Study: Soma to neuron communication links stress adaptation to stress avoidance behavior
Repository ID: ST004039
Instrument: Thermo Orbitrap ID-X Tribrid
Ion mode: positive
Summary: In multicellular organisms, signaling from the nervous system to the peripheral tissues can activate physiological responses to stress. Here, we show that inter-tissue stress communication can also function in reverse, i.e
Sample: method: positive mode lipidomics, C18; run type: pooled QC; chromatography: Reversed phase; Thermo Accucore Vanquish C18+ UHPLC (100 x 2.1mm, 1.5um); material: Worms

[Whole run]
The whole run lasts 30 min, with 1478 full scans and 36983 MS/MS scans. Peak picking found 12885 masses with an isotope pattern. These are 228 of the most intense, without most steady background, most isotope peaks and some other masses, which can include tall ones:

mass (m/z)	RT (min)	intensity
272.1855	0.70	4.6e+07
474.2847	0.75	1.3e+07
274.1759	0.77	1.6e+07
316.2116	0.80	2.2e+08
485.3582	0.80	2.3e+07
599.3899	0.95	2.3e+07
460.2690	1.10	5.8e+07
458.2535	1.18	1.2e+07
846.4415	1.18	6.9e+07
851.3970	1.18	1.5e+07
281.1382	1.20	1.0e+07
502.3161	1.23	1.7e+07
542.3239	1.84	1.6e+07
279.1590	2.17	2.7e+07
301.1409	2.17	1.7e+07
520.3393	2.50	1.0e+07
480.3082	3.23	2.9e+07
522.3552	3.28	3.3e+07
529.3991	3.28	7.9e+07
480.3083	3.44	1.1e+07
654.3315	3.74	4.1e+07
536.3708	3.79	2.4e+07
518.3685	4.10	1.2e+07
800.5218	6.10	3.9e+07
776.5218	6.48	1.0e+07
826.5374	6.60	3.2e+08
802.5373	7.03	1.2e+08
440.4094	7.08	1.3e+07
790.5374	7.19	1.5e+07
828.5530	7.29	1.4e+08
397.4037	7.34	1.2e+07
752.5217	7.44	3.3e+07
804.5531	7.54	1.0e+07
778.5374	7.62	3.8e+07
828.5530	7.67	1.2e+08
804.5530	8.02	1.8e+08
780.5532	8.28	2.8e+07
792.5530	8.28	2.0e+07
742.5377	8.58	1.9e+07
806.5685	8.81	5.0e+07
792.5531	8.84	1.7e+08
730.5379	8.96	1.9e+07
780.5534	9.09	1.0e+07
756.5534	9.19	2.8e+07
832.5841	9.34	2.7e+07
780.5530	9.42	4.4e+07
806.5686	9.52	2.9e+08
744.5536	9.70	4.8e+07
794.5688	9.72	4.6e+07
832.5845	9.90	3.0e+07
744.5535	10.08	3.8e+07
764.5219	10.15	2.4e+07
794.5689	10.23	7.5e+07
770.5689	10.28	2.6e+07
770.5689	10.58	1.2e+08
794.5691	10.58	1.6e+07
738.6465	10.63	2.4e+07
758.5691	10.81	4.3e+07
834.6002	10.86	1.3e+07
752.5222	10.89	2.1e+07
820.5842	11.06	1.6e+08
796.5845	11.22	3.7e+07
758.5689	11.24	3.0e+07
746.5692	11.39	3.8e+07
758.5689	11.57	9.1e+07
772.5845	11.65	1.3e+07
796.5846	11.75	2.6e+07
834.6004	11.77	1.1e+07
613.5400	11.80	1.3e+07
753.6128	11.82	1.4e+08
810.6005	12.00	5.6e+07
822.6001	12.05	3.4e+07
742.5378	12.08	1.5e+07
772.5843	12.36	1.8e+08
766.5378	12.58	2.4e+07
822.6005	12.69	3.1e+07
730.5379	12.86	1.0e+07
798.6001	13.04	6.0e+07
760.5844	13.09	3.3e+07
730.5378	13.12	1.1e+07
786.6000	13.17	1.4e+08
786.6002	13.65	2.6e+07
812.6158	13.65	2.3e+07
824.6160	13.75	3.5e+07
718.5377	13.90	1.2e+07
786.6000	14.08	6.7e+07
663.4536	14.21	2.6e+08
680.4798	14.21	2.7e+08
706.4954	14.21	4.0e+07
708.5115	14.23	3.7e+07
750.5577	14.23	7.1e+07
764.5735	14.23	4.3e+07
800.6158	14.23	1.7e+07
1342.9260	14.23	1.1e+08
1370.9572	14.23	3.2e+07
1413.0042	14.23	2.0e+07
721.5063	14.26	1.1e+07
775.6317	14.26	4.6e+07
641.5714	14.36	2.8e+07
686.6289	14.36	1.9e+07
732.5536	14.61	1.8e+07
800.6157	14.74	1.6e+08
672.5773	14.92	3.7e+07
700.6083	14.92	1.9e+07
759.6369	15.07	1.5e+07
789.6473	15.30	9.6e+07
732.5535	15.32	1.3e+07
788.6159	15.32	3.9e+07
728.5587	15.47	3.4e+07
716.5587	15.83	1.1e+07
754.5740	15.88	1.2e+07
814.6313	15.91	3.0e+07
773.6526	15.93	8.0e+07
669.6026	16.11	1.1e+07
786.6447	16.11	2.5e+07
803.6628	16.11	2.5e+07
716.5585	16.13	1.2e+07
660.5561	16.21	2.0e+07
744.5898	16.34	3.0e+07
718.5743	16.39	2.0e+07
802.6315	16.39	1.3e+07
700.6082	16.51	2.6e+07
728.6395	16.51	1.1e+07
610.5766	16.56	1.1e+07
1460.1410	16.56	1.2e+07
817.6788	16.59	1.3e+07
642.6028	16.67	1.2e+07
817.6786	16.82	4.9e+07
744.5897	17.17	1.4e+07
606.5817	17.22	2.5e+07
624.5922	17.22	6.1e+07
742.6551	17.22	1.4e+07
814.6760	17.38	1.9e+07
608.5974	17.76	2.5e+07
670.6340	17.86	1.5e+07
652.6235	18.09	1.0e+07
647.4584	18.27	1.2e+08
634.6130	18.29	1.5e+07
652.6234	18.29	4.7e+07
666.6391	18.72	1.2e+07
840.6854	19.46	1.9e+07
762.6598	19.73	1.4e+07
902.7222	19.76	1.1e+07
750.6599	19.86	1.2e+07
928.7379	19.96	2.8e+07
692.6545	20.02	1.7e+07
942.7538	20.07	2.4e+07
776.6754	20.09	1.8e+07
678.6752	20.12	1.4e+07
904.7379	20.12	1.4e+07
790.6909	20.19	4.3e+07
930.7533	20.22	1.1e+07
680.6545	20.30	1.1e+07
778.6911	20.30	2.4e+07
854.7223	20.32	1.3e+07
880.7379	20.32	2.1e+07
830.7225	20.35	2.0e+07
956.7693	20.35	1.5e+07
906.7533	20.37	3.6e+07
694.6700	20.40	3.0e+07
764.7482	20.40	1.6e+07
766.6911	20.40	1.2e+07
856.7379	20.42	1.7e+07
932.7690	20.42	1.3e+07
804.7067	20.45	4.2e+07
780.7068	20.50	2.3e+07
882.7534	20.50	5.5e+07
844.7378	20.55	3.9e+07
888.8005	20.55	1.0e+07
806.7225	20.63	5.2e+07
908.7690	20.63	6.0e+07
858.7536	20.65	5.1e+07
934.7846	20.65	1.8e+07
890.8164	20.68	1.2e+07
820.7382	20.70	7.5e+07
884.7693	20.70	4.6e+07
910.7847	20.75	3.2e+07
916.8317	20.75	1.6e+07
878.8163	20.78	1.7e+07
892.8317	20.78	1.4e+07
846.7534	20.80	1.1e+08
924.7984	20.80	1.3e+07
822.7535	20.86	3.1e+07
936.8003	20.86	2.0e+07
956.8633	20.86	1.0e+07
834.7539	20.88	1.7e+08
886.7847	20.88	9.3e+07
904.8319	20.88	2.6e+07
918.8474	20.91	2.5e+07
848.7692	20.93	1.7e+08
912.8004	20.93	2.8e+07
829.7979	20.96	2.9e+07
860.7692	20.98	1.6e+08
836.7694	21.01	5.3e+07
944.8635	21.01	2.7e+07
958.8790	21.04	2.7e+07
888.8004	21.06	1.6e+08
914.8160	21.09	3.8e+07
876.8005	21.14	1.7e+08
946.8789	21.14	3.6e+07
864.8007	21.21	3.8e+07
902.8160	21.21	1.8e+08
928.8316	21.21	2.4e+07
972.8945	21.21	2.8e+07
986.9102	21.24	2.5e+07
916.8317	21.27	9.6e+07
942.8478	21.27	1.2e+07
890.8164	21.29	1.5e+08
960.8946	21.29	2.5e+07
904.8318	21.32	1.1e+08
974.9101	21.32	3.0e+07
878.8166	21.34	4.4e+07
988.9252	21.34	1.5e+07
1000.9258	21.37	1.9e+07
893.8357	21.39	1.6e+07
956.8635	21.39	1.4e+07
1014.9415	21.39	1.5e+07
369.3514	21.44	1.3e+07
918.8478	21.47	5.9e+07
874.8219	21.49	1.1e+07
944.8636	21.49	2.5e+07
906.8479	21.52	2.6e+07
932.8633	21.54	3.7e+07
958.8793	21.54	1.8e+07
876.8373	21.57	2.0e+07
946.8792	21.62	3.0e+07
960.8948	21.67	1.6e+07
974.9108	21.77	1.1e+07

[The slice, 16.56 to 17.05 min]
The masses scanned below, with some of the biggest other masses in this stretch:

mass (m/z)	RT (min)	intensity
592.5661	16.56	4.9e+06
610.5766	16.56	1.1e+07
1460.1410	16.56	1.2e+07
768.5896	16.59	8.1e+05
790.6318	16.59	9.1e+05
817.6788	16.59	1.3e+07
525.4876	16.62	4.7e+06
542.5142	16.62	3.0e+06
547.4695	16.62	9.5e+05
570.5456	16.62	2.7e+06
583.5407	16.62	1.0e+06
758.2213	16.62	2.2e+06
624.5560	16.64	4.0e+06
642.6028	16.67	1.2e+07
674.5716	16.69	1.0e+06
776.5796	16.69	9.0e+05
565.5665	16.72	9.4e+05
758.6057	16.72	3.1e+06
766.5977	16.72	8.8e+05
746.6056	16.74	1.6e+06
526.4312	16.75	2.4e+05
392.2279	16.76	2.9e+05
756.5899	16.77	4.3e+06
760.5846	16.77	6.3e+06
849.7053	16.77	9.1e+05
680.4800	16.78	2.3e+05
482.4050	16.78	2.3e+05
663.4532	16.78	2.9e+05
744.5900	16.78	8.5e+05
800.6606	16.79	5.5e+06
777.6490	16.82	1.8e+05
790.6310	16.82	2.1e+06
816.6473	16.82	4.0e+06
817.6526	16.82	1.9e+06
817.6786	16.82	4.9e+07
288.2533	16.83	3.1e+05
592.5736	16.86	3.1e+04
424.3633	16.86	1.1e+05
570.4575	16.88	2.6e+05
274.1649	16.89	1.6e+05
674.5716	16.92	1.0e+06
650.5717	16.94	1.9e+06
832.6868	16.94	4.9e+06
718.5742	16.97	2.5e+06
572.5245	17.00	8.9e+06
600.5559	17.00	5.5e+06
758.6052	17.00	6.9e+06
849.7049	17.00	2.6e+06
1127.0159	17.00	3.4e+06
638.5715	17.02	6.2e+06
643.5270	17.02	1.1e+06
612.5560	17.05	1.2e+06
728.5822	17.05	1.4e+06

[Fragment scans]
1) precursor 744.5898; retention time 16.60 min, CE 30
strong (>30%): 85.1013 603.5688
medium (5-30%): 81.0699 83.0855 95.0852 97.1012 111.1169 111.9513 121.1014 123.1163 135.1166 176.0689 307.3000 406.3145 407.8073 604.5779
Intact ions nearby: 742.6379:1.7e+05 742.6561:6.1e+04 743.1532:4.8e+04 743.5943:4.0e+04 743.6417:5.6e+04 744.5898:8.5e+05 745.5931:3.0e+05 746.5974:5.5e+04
Ion formula probably C42H83NO7P+.
Fragment ions: 604.5779: C36H79NO3P+; 603.5688: C40H75O3+; 135.1166: C10H15+; 123.1163: C9H15+; 121.1014: C9H13+; 111.1169: C8H15+; 97.1012: C7H13+; 95.0852: C7H11+; 85.1013: C6H13+; 83.0855: C6H11+; 81.0699: C6H9+

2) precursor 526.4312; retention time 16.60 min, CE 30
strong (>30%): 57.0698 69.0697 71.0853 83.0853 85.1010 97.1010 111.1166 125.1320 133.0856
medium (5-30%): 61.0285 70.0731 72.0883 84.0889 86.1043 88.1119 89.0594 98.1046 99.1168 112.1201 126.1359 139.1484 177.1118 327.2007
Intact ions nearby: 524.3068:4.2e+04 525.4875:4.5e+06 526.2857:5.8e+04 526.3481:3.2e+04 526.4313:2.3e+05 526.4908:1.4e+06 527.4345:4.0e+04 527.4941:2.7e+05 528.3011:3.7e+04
Likely formula C27H56O8 ([M+NH4]+, ion C27H60NO8+).
Fragment ions: 327.2007: C14H31O8+; 139.1484: C10H19+; 125.1320: C9H17+; 111.1166: C8H15+; 99.1168: C7H15+; 97.1010: C7H13+; 85.1010: C6H13+; 83.0853: C6H11+; 71.0853: C5H11+; 69.0697: C5H9+; 61.0285: C2H5O2+; 57.0698: C4H9+
Chance of each structure for C27H56O8 [M+NH4]+: CCCCCCCCCCCCCOCCOCCOCCOCCOCCOCCOCCO 18%; CC(C)CCCCCCCCCCOCCOCCOCCOCCOCCOCCOCCO 14%; something else 68%

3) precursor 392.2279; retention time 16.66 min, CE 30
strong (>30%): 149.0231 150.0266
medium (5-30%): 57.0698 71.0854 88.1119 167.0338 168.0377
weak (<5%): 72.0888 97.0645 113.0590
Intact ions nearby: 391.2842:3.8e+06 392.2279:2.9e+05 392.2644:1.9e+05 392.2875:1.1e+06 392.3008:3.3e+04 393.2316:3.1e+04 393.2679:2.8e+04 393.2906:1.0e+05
Ion formula probably C18H34NO8+. The call may need more than this one scan. The spectrum may be mixed.
Fragment ions: 167.0338: C8H7O4+; 149.0231: C8H5O3+; 97.0645: C6H9O+; 71.0854: C5H11+; 57.0698: C4H9+

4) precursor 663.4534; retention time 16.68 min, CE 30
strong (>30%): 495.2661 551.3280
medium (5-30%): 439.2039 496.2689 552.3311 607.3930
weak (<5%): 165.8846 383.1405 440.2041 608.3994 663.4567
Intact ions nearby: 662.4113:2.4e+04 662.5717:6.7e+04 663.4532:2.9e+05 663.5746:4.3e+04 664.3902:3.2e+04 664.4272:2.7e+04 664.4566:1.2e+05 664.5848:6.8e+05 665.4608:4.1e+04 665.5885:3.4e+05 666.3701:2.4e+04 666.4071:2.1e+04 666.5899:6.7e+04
[M+H]+ of Tris(2,4-di-tert-butylphenyl)phosphate (C42H63O4P); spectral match. CC(C)(C)c1ccc(OP(=O)(Oc2ccc(C(C)(C)C)cc2C(C)(C)C)Oc2ccc(C(C)(C)C)cc2C(C)(C)C)c(C(C)(C)C)c1 Isomers are not excluded.
Fragment ions: 663.4567: C42H64O4P+ (precursor); 551.3280: C34H48O4P+; 495.2661: C30H40O4P+; 383.1405: C22H24O4P+

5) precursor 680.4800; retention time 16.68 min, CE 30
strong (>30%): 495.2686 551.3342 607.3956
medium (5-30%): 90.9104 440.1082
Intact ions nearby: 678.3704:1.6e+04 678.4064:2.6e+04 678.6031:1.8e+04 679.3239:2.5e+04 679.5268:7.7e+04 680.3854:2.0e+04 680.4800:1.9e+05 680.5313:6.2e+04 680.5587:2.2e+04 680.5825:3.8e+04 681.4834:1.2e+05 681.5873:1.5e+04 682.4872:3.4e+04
Ion formula probably C42H67NO4P+. A better scan would help confirm this.

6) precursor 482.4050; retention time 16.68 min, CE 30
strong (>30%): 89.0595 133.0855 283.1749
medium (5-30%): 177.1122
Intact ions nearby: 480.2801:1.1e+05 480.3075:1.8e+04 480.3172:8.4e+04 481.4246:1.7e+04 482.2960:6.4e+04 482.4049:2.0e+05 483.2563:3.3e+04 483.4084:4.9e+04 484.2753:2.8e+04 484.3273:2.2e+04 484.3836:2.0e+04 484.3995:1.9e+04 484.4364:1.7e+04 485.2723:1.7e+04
Likely formula C25H52O7 ([M+NH4]+, ion C25H56NO7+). Likely class: Organooxygen compounds.
Fragment ions: 283.1749: C12H27O7+
Chance of each structure for C25H52O7 [M+NH4]+: CCCCCCCCCCCCCOCCOCCOCCOCCOCCOCCO 28%; CCCCCCCCCCCC(C)OCCOCCOCCOCCOCCOCCO (in silico) 6%; something else 66%

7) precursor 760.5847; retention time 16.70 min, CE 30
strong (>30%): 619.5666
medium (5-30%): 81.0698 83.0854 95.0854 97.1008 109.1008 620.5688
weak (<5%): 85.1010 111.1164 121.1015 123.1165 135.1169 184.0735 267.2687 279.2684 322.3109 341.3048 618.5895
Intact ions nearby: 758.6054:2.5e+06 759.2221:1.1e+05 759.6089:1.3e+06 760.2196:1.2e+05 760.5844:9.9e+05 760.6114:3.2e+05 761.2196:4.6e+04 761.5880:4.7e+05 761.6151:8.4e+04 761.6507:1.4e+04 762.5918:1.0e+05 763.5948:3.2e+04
Fragments are those of a phosphatidylethanolamine. Mass fits PE 37:1, C42H82NO8P, as [M+H]+.
Fragment ions: 619.5666: C40H75O4+; 123.1165: C9H15+; 111.1164: C8H15+; 109.1008: C8H13+; 97.1008: C7H13+; 95.0854: C7H11+; 85.1010: C6H13+; 83.0854: C6H11+; 81.0698: C6H9+

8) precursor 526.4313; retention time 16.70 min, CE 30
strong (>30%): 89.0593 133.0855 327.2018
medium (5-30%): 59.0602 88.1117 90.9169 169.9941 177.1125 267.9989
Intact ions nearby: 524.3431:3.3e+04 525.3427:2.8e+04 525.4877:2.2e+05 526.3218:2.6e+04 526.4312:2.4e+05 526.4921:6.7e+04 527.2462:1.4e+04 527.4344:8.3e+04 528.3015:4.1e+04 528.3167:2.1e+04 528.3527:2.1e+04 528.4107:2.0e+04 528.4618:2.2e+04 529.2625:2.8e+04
Likely formula C27H56O8 ([M+NH4]+, ion C27H60NO8+).
Chance of each structure for C27H56O8 [M+NH4]+: CCCCCCCCCCCCCOCCOCCOCCOCCOCCOCCOCCO 19%; CCCCCCCCCCCC(C)OCCOCCOCCOCCOCCOCCOCCO (in silico) 10%; something else 71%

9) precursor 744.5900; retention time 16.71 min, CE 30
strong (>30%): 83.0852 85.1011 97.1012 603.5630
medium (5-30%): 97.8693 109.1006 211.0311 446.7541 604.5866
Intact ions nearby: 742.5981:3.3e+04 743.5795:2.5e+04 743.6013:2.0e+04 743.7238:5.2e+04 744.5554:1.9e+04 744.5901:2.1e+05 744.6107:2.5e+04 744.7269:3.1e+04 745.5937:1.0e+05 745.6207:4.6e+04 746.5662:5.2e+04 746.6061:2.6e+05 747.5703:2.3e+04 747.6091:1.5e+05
Ion formula probably C42H83NO7P+.
Fragment ions: 109.1006: C8H13+; 97.1012: C7H13+; 85.1011: C6H13+; 83.0852: C6H11+

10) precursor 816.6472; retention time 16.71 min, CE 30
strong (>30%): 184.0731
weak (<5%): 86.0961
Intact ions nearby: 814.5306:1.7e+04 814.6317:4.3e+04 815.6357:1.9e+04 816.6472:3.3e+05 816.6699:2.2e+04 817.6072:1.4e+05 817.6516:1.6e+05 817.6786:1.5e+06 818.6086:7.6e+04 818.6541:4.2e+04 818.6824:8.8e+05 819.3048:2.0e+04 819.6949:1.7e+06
Likely formula C46H90NO8P ([M+H]+, ion C46H91NO8P+).
Fragment ions: 184.0731: C5H15NO4P+

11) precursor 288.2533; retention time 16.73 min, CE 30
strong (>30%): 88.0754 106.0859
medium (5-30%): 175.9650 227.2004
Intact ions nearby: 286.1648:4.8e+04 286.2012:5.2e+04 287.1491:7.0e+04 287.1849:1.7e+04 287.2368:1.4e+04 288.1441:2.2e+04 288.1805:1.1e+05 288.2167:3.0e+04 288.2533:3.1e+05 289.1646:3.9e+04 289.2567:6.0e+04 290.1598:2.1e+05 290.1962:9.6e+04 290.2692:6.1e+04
Lauryl diethanolamide, CCCCCCCCCCCC(=O)N(CCO)CCO or a close isomer (C16H33NO3, [M+H]+).
Fragment ions: 227.2004: C14H27O2+; 106.0859: C4H12NO2+; 88.0754: C4H10NO+
Chance of each structure for C16H33NO3 [M+H]+: Lauryl diethanolamide, CCCCCCCCCCCC(=O)N(CCO)CCO 16%; something else 84%

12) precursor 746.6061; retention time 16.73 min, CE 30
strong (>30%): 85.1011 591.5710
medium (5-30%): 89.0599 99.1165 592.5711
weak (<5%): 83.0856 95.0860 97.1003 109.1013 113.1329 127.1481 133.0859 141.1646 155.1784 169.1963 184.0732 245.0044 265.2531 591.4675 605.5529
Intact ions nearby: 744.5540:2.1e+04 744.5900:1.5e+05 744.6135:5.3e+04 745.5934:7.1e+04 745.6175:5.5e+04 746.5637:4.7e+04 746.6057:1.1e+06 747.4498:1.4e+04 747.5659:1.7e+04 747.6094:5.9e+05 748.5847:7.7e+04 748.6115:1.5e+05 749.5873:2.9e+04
Ion formula probably C42H85NO7P+.
Fragment ions: 591.5710: C39H75O3+; 99.1165: C7H15+; 97.1003: C7H13+; 85.1011: C6H13+

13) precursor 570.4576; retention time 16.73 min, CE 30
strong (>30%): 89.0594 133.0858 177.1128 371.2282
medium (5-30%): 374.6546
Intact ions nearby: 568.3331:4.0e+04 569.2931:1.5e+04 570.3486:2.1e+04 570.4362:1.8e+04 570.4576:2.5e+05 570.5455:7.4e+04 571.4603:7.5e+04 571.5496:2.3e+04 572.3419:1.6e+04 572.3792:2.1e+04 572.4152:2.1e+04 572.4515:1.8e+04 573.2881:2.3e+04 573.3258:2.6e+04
Likely formula C29H60O9 ([M+NH4]+, ion C29H64NO9+).
Fragment ions: 133.0858: C6H13O3+; 89.0594: C4H9O2+
Chance of each structure for C29H60O9 [M+NH4]+: CCCCCCCCCCCC(C)OCCOCCOCCOCCOCCOCCOCCOCCO 26%; CCCCCCCCCCCCCOCCOCCOCCOCCOCCOCCOCCOCCO 14%; CCCCCCCCCCC(CC)OCCOCCOCCOCCOCCOCCOCCOCCO (in silico) 4%; CCCCCCC(CCCCCC)OCCOCCOCCOCCOCCOCCOCCOCCO (in silico) 3%; something else 53%

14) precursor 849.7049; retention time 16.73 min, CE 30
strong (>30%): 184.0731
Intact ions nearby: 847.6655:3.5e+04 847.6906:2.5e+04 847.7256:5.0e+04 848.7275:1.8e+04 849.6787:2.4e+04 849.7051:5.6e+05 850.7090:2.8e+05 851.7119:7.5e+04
The ion is C47H98N2O8P+. Likely class: Glycerophospholipids.
Fragment ions: 184.0731: C5H15NO4P+

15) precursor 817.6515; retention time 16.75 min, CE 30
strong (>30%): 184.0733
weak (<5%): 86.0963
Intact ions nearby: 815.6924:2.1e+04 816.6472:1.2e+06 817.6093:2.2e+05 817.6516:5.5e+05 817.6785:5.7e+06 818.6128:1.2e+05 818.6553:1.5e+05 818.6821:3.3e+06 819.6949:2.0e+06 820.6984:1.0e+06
Lipid PC 38:1 (C46H90NO8P, [M+H]+); chains and positions are not fixed. What was isolated is the M+1 isotope of that ion. The spectrum may be mixed.

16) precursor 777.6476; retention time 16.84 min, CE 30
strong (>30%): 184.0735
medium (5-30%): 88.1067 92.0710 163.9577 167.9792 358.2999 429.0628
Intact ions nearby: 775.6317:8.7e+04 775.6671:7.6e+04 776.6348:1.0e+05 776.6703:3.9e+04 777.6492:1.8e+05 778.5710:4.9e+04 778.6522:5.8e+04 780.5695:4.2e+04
Tentatively the lipid PC O-35:1 (C43H86NO7P, [M+NH4]+).

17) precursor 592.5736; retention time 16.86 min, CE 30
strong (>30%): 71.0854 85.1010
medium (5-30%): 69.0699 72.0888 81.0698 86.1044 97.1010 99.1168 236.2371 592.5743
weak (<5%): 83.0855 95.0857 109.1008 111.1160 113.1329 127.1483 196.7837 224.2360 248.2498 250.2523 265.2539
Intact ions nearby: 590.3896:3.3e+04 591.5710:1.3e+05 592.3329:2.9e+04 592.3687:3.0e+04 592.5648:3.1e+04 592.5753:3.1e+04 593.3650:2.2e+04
Small ions: 99.1168 C7H15+, 97.1010 C7H13+, 85.1010 C6H13+, 81.0698 C6H9+, 71.0854 C5H11+, 69.0699 C5H9+. The spectrum may be mixed.

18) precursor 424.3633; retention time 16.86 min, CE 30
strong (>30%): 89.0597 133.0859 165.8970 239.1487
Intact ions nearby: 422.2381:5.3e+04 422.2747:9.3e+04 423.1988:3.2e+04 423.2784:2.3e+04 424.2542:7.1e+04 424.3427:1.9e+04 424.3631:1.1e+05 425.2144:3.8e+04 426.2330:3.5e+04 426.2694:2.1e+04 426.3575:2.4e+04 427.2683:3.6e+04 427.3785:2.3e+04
[M+NH4]+ of C22H46O6; a weak lead is Laureth-5, CCCCCCCCCCCCOCCOCCOCCOCCOCCO or something close to it. Likely class: Organooxygen compounds.
Fragment ions: 239.1487: C10H23O6+

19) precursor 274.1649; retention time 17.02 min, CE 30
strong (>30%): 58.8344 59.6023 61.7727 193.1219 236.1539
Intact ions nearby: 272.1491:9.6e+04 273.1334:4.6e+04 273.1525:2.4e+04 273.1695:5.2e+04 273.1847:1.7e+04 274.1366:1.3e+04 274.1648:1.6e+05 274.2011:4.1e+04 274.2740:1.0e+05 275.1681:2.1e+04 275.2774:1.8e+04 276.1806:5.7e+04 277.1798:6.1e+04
Ion formula probably C13H24NO5+. A better scan would help confirm this. The spectrum may be mixed.

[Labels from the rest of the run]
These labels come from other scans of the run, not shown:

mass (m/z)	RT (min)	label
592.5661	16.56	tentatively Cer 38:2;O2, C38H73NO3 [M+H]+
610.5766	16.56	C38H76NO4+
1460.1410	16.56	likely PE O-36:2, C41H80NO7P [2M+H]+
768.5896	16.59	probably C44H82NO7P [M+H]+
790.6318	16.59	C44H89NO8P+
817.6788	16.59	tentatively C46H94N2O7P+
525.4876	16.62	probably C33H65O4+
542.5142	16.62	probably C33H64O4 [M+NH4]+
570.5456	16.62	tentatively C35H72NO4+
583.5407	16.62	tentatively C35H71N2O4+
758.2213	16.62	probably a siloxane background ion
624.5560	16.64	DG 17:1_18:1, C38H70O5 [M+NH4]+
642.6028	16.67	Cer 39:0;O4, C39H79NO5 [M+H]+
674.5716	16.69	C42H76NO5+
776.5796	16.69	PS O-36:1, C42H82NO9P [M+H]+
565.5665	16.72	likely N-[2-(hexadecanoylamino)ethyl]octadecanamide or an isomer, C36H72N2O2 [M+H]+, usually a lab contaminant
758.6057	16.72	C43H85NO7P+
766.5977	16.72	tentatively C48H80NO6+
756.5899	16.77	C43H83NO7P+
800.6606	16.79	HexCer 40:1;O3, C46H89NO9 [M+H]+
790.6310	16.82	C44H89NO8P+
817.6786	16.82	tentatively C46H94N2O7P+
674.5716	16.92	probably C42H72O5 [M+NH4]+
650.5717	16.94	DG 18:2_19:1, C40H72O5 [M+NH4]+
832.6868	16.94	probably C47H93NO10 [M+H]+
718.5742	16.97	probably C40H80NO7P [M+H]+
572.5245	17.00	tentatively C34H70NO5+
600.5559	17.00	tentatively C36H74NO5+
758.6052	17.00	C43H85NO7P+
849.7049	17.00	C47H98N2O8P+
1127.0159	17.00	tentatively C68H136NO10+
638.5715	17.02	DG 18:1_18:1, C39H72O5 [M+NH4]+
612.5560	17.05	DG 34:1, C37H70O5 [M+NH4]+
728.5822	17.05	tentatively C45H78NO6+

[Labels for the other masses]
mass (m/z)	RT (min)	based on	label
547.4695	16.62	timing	probably [M+Na]+ of the molecule that gives 542.5142 (C33H64O4)
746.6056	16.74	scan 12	tentatively C42H85NO7P+
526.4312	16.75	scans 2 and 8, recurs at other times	probably C27H56O8 [M+NH4]+ (perhaps background, or a peak's tail)
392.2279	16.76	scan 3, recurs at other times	tentatively C18H34NO8+ (the spectrum may be mixed) (perhaps background, or a peak's tail)
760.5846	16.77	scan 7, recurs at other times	PE 37:1, C42H82NO8P [M+H]+ (perhaps background, or a peak's tail)
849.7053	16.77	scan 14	C47H98N2O8P+
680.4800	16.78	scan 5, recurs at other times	tentatively C42H67NO4P+ (perhaps background, or a peak's tail)
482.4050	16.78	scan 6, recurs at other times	probably C25H52O7 [M+NH4]+ (perhaps background, or a peak's tail)
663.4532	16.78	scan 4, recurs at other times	putatively Tris(2,4-di-tert-butylphenyl)phosphate, C42H63O4P [M+H]+, usually a lab contaminant (perhaps background, or a peak's tail)
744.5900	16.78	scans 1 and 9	tentatively C42H83NO7P+
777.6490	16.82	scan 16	tentatively PC O-35:1, C43H86NO7P [M+NH4]+
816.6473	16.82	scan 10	probably C46H90NO8P [M+H]+
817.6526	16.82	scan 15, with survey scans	probably an isotope peak of 816.6473
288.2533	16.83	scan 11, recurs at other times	Lauryl diethanolamide or an isomer, C16H33NO3 [M+H]+, usually a lab contaminant (perhaps background, or a peak's tail)
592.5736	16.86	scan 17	unknown
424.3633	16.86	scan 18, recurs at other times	tentatively Laureth-5 or an isomer, C22H46O6 [M+NH4]+, usually a lab contaminant (perhaps background, or a peak's tail)
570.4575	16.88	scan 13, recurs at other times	probably C29H60O9 [M+NH4]+ (perhaps background, or a peak's tail)
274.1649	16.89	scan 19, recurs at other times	tentatively C13H24NO5+ (the spectrum may be mixed) (perhaps background, or a peak's tail)
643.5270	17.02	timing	probably [M+Na]+ of the molecule that gives 638.5715 (DG 18:1_18:1)

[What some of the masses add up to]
- At 16.62 min, 2 masses probably come from one molecule, C33H64O4: 542.5142 [M+NH4]+ and 547.4695 [M+Na]+.
- At 17.02 min, 2 masses probably come from one molecule, DG 18:1_18:1 (C39H72O5): 638.5715 [M+NH4]+ and 643.5270 [M+Na]+.